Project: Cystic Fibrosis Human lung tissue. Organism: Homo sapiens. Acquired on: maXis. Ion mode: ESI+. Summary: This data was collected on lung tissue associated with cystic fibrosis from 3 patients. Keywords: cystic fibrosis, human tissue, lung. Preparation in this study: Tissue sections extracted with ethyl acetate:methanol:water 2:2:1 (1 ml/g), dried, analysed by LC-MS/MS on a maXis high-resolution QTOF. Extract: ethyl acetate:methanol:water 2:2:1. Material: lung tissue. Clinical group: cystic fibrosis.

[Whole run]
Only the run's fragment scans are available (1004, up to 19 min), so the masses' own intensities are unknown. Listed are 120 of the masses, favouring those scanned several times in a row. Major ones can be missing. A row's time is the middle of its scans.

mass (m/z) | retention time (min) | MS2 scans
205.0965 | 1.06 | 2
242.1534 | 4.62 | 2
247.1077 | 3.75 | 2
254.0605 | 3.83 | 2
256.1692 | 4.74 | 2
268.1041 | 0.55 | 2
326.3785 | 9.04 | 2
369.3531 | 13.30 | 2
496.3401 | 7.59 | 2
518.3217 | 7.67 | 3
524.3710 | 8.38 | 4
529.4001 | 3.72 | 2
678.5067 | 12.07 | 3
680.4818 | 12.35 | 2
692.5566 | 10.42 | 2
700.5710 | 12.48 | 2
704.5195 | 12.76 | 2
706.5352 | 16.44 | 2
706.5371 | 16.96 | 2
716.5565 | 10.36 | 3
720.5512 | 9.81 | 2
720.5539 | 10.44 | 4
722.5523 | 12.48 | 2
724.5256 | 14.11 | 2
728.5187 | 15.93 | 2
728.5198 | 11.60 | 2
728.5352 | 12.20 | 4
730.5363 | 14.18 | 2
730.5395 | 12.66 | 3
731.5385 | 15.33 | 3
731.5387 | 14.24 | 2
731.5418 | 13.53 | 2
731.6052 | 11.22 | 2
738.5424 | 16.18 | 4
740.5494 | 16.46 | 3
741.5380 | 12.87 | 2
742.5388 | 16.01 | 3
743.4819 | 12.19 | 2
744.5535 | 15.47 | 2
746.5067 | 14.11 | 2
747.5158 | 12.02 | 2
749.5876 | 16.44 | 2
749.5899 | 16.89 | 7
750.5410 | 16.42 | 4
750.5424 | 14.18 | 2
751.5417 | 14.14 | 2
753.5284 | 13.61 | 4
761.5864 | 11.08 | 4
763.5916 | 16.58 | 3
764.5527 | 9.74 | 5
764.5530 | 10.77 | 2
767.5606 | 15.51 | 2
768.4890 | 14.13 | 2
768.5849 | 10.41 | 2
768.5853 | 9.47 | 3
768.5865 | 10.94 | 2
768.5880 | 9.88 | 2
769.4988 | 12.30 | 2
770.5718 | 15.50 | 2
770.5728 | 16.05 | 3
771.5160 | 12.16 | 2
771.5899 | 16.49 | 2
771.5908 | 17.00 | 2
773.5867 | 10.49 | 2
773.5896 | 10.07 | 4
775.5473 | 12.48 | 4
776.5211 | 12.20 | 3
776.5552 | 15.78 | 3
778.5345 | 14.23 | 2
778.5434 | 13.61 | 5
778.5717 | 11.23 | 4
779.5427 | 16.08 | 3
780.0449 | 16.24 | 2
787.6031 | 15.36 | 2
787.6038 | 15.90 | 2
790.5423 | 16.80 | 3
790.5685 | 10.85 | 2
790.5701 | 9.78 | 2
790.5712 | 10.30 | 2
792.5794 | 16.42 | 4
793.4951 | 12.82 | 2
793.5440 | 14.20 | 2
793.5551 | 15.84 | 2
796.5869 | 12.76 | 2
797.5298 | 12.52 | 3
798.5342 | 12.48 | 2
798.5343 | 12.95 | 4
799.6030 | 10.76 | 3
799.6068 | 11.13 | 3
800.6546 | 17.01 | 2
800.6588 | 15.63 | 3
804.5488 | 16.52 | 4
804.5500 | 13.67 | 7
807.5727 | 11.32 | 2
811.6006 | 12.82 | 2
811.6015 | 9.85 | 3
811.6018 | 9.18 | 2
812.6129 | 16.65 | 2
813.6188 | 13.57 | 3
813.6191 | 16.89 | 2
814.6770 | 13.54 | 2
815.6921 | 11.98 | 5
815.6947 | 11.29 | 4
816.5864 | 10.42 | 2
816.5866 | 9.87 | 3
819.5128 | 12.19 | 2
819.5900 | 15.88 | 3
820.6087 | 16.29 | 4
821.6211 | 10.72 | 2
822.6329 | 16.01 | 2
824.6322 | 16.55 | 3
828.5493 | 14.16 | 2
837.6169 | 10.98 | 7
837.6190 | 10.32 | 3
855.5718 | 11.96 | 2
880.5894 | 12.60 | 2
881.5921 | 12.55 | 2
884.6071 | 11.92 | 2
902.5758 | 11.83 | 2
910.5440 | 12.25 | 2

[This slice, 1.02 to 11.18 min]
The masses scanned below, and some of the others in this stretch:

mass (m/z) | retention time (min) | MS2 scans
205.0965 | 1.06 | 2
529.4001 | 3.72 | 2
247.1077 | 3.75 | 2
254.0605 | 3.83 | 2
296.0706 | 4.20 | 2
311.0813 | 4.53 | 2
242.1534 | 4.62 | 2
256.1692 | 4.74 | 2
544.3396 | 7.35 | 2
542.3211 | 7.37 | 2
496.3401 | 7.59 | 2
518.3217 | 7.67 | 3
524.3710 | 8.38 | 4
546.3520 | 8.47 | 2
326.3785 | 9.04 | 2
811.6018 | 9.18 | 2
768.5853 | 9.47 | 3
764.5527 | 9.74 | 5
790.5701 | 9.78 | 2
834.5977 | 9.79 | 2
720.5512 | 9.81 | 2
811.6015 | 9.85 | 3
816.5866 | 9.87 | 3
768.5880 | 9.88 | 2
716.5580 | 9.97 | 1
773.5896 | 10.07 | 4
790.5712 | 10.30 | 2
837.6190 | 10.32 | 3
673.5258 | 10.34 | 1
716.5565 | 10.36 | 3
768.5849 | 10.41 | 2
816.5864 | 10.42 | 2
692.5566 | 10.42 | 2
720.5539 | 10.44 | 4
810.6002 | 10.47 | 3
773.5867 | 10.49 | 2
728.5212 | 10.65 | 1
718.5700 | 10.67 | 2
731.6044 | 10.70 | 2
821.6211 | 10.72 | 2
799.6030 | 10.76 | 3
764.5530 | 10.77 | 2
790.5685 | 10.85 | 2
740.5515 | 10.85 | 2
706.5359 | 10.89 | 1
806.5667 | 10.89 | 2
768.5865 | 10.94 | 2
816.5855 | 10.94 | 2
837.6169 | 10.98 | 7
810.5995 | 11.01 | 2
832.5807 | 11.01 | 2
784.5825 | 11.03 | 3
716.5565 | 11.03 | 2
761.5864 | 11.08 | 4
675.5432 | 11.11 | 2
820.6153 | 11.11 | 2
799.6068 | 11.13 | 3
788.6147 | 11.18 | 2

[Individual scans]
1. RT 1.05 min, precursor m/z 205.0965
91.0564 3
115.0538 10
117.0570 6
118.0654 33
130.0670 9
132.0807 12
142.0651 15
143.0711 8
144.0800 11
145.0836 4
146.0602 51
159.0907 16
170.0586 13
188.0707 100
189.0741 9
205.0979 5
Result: [M+H]+, C11H12N2O2, OC(=O)C(N)Cc1c[nH]c2ccccc12, Tryptophan [level 2]. (Organoheterocyclic compounds / Indoles and derivatives).
Annotated peaks:
  115.0538 C9H7+
  118.0654 C8H8N+
  132.0807 C9H10N+
  142.0651 C10H8N+
  144.0800 C10H10N+
  146.0602 C9H8NO+
  159.0907 C10H11N2+ tryptophan immonium
  188.0707 C11H10NO2+
  205.0979 C11H13N2O2+ (precursor)

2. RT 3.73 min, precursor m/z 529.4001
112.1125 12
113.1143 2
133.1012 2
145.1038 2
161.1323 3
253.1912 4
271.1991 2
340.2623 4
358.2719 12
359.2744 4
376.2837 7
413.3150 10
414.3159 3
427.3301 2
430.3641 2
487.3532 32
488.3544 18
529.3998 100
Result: Best structure, with high confidence: Rocuronium, C=CC[N+]1(C2CC3C4CCC5CC(O)C(N6CCOCC6)CC5(C)C4CCC3(C)C2OC(C)=O)CCCC1 (C32H53N2O4, [M]+). Estimated probability 0.93. Class: Steroids and steroid derivatives.
Annotated peaks:
  112.1125 C7H14N+
  133.1012 C10H13+
  161.1323 C12H17+
  253.1912 C14H25N2O2+
  340.2623 C23H34NO+
  358.2719 C23H36NO2+
  376.2837 C23H38NO3+
  413.3150 C26H41N2O2+
  427.3301 C27H43N2O2+
  487.3532 C29H47N2O4+
  529.3998 C32H53N2O4+ (precursor)
Chance of each structure for C32H53N2O4 [M]+:
  Rocuronium, C=CC[N+]1(C2CC3C4CCC5CC(O)C(N6CCOCC6)CC5(C)C4CCC3(C)C2OC(C)=O)CCCC1 0.93
  other 0.07

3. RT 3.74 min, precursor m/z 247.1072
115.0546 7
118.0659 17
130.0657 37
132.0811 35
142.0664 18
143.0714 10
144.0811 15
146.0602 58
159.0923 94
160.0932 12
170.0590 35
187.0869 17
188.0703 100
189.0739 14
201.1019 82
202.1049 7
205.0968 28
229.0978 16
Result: Level 2: N-Acetyltryptophan | C13H14N2O3 | [M+H]+ | c1ccc2[nH]cc(CC(NC(C)=O)C(=O)O)c2c1. (Carboxylic acids and derivatives).
Annotated peaks:
  115.0546 C9H7+
  118.0659 C8H8N+
  130.0657 C9H8N+ indolylmethyl (quinolinium)
  132.0811 C9H10N+
  142.0664 C10H8N+
  143.0714 C7H11O3+
  144.0811 C10H10N+
  146.0602 C9H8NO+
  159.0923 C10H11N2+ tryptophan immonium
  170.0590 C11H8NO+
  187.0869 C11H11N2O+
  188.0703 C11H10NO2+
  201.1019 C12H13N2O+
  205.0968 C11H13N2O2+
  229.0978 C13H13N2O2+

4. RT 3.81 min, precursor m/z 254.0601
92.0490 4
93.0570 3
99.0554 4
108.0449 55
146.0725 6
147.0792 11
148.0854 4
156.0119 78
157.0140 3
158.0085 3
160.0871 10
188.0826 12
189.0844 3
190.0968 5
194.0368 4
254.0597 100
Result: Ion C10H12N3O3S+, likely [M+H]+ of C10H11N3O3S; structure open. Estimated probability 0.98. Class: Benzene and substituted derivatives.
Annotated peaks:
  92.0490 C6H6N+
  99.0554 C4H7N2O+
  108.0449 C6H6NO+
  146.0725 C8H8N3+
  156.0119 C6H6NO2S+
  160.0871 C9H10N3+
  188.0826 C10H10N3O+
  190.0968 C10H12N3O+
  194.0368 C8H8N3OS+
  254.0597 C10H12N3O3S+ (precursor)

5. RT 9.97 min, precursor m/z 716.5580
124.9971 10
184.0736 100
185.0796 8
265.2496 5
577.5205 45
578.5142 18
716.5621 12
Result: Lipid: PC O-32:2 (C40H78NO7P, [M+H]+).
Annotated peaks:
  577.5205 C37H69O4+
  578.5142 C36H68NO4+
  716.5621 C40H79NO7P+ (precursor)

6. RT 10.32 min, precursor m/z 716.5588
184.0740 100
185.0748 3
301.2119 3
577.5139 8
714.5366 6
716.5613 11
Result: Level 3: PC O-32:2 | C40H78NO7P | [M+H]+.

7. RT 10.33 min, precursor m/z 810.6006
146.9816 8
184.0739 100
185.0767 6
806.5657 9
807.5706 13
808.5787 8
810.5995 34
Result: Ion C46H85NO8P+, likely [M+H]+ of C46H84NO8P; structure open. Estimated probability 0.98. Class: Glycerophospholipids.

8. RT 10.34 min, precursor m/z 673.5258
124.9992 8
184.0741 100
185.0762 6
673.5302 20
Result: Ion C37H74N2O6P+, likely [M+H]+ of C37H73N2O6P; structure open. Estimated probability 0.97. Class: Sphingolipids.

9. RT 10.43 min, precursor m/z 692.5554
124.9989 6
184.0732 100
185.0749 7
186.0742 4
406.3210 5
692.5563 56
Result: [M+H]+ of PC O-30:0, C38H78NO7P (rule-based lipid annotation).

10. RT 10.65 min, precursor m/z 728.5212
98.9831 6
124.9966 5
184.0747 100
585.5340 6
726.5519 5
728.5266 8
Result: [M+H]+ of PC 32:3, C40H74NO8P (rule-based lipid annotation).
Annotated peaks:
  98.9831 H4O4P+
  728.5266 C40H75NO8P+ (precursor)

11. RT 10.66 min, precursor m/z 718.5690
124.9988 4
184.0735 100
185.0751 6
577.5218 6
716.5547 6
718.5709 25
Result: Ion C40H81NO7P+, likely [M+H]+ of C40H80NO7P; structure open. Estimated probability 0.99. Class: Glycerophospholipids.
Annotated peaks:
  577.5218 C37H69O4+
  718.5709 C40H81NO7P+ (precursor)

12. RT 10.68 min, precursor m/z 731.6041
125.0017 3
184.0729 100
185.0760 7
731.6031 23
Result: sphingomyelin; SM 36:1;O2; C41H83N2O6P; [M+H]+.

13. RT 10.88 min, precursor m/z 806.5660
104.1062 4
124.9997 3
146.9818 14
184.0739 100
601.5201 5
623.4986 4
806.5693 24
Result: Ion C46H81NO8P+, likely [M+H]+ of C46H80NO8P; structure open. Estimated probability 0.93. Class: Glycerophospholipids.
Annotated peaks:
  601.5201 C39H69O4+
  806.5693 C46H81NO8P+ (precursor)

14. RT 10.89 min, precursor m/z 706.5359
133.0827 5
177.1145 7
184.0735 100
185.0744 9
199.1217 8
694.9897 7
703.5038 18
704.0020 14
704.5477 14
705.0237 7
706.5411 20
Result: [M+H]+ of PC 30:0, C38H76NO8P (rule-based lipid annotation).

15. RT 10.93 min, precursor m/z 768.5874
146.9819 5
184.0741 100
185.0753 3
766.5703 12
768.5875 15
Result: Probably PC O-36:4, C44H82NO7P, as [M+H]+. This scan alone may not settle the call. Estimated probability 0.71.

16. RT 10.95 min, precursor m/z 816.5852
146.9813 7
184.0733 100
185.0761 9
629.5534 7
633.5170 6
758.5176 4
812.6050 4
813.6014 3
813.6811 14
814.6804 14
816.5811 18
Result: Tentative composition C46H84NNaO7P+. Another ion of the same compound would help confirm this. Estimated probability 0.54.

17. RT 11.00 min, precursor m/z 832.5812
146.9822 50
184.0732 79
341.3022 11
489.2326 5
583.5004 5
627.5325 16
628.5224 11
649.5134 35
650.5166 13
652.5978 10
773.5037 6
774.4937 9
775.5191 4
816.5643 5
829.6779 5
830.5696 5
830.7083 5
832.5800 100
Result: Tentative composition C46H84NNaO8P+. Estimated probability 0.61. Class: Glycerophospholipids.
Annotated peaks:
  341.3022 C21H41O3+
  773.5037 C43H75NaO8P+
  775.5191 C43H77NaO8P+
  832.5800 C46H84NNaO8P+ (precursor)

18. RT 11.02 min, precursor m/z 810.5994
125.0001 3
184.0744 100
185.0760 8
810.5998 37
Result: Ion C46H85NO8P+, likely [M+H]+ of C46H84NO8P; structure open. Estimated probability 0.97. Class: Glycerophospholipids.

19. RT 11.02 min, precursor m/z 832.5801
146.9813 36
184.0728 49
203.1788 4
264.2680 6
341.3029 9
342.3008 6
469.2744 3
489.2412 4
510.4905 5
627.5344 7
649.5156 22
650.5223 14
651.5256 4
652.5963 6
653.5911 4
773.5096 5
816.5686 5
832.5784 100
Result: Tentative composition C46H84NNaO8P+. Estimated probability 0.61. Class: Glycerophospholipids.
Annotated peaks:
  341.3029 C21H41O3+
  342.3008 C20H40NO3+
  489.2412 C25H39NaO6P+
  510.4905 C32H64NO3+
  773.5096 C43H75NaO8P+
  832.5784 C46H84NNaO8P+ (precursor)

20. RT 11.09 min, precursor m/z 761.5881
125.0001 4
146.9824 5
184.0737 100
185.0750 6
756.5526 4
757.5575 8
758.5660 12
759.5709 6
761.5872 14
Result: Probably PC 34:1, C42H82NO8P, as [M+H]+. The selected precursor is its M+1 isotope peak. Estimated probability 0.77.

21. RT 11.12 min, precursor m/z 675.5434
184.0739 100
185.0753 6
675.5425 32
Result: SM 32:1;O2, C37H75N2O6P, [M+H]+; sphingomyelin by its class-specific fragments.

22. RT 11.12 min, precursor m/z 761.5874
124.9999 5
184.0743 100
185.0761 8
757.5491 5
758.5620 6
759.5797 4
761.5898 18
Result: Probably PC 34:1, C42H82NO8P, as [M+H]+. The selected precursor is its M+1 isotope peak. Estimated probability 0.79.

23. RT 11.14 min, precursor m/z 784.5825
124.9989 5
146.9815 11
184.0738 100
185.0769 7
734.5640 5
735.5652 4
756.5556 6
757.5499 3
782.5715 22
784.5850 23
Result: Ion C44H83NO8P+, likely [M+H]+ of C44H82NO8P; structure open. Estimated probability 0.95. Class: Glycerophospholipids.
Annotated peaks:
  756.5556 C42H79NO8P+
  784.5850 C44H83NO8P+ (precursor)

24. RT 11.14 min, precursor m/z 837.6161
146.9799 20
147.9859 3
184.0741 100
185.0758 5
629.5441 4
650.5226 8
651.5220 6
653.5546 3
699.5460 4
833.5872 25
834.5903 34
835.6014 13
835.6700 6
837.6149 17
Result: Tentative composition C47H86N2O8P+. Another ion of the same compound would help confirm this. Estimated probability 0.59.

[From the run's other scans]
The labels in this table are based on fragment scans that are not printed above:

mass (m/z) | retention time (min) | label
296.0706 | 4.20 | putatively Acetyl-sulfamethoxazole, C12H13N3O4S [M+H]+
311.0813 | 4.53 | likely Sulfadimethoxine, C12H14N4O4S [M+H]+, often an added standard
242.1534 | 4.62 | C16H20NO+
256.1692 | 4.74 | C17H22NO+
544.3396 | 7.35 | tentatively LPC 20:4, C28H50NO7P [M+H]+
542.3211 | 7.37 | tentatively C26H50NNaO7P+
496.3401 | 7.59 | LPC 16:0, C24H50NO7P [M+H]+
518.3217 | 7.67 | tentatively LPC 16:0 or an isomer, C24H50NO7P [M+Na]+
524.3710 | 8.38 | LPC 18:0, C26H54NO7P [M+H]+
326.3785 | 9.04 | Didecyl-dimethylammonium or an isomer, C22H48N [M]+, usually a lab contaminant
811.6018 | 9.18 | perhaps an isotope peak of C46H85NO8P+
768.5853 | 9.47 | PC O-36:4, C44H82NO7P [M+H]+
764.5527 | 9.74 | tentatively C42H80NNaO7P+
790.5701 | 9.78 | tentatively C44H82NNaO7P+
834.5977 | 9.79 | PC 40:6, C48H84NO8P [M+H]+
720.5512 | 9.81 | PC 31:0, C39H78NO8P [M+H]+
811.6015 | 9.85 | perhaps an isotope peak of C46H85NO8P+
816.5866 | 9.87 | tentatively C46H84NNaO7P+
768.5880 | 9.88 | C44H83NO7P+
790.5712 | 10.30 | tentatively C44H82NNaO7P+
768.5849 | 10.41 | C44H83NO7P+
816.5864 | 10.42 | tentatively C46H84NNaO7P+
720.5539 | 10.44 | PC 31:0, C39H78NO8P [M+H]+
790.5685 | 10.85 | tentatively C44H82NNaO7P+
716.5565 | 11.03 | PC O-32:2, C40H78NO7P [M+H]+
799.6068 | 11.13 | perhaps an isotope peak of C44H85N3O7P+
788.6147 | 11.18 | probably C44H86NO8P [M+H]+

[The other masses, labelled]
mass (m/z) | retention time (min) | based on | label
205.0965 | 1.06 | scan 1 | putatively Tryptophan, C11H12N2O2 [M+H]+
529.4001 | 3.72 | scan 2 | Rocuronium, C32H53N2O4 [M]+
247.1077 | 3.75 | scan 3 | putatively N-Acetyltryptophan, C13H14N2O3 [M+H]+
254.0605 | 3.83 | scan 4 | probably C10H11N3O3S [M+H]+
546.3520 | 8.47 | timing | probably [M+Na]+ of the molecule that gives 524.3710 (LPC 18:0)
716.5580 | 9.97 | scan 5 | PC O-32:2, C40H78NO7P [M+H]+
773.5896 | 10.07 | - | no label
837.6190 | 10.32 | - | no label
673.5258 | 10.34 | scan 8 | probably C37H73N2O6P [M+H]+
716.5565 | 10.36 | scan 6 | PC O-32:2, C40H78NO7P [M+H]+
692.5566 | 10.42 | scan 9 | PC O-30:0, C38H78NO7P [M+H]+
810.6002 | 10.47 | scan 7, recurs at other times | probably C46H84NO8P [M+H]+ (perhaps background, or a peak's tail)
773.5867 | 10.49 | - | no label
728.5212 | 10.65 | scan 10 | PC 32:3, C40H74NO8P [M+H]+
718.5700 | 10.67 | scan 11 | probably C40H80NO7P [M+H]+
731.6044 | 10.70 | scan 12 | SM 36:1;O2, C41H83N2O6P [M+H]+
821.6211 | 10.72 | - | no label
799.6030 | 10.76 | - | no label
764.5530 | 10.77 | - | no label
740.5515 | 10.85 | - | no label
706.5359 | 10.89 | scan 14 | PC 30:0, C38H76NO8P [M+H]+
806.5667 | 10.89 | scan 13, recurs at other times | probably C46H80NO8P [M+H]+ (perhaps background, or a peak's tail)
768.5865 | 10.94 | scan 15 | likely PC O-36:4, C44H82NO7P [M+H]+
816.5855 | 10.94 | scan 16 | tentatively C46H84NNaO7P+
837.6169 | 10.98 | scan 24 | tentatively C47H86N2O8P+
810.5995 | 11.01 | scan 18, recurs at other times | probably C46H84NO8P [M+H]+ (perhaps background, or a peak's tail)
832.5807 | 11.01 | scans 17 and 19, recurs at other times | tentatively C46H84NNaO8P+ (perhaps background, or a peak's tail)
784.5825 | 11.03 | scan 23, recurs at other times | probably C44H82NO8P [M+H]+ (perhaps background, or a peak's tail)
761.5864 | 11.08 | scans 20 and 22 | perhaps an isotope peak of C42H83NO8P+
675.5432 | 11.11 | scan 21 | SM 32:1;O2, C37H75N2O6P [M+H]+
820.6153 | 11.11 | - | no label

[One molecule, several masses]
- At 8.38 min, 2 masses probably come from one molecule, LPC 18:0 (C26H54NO7P): 524.3710 [M+H]+ and 546.3520 [M+Na]+.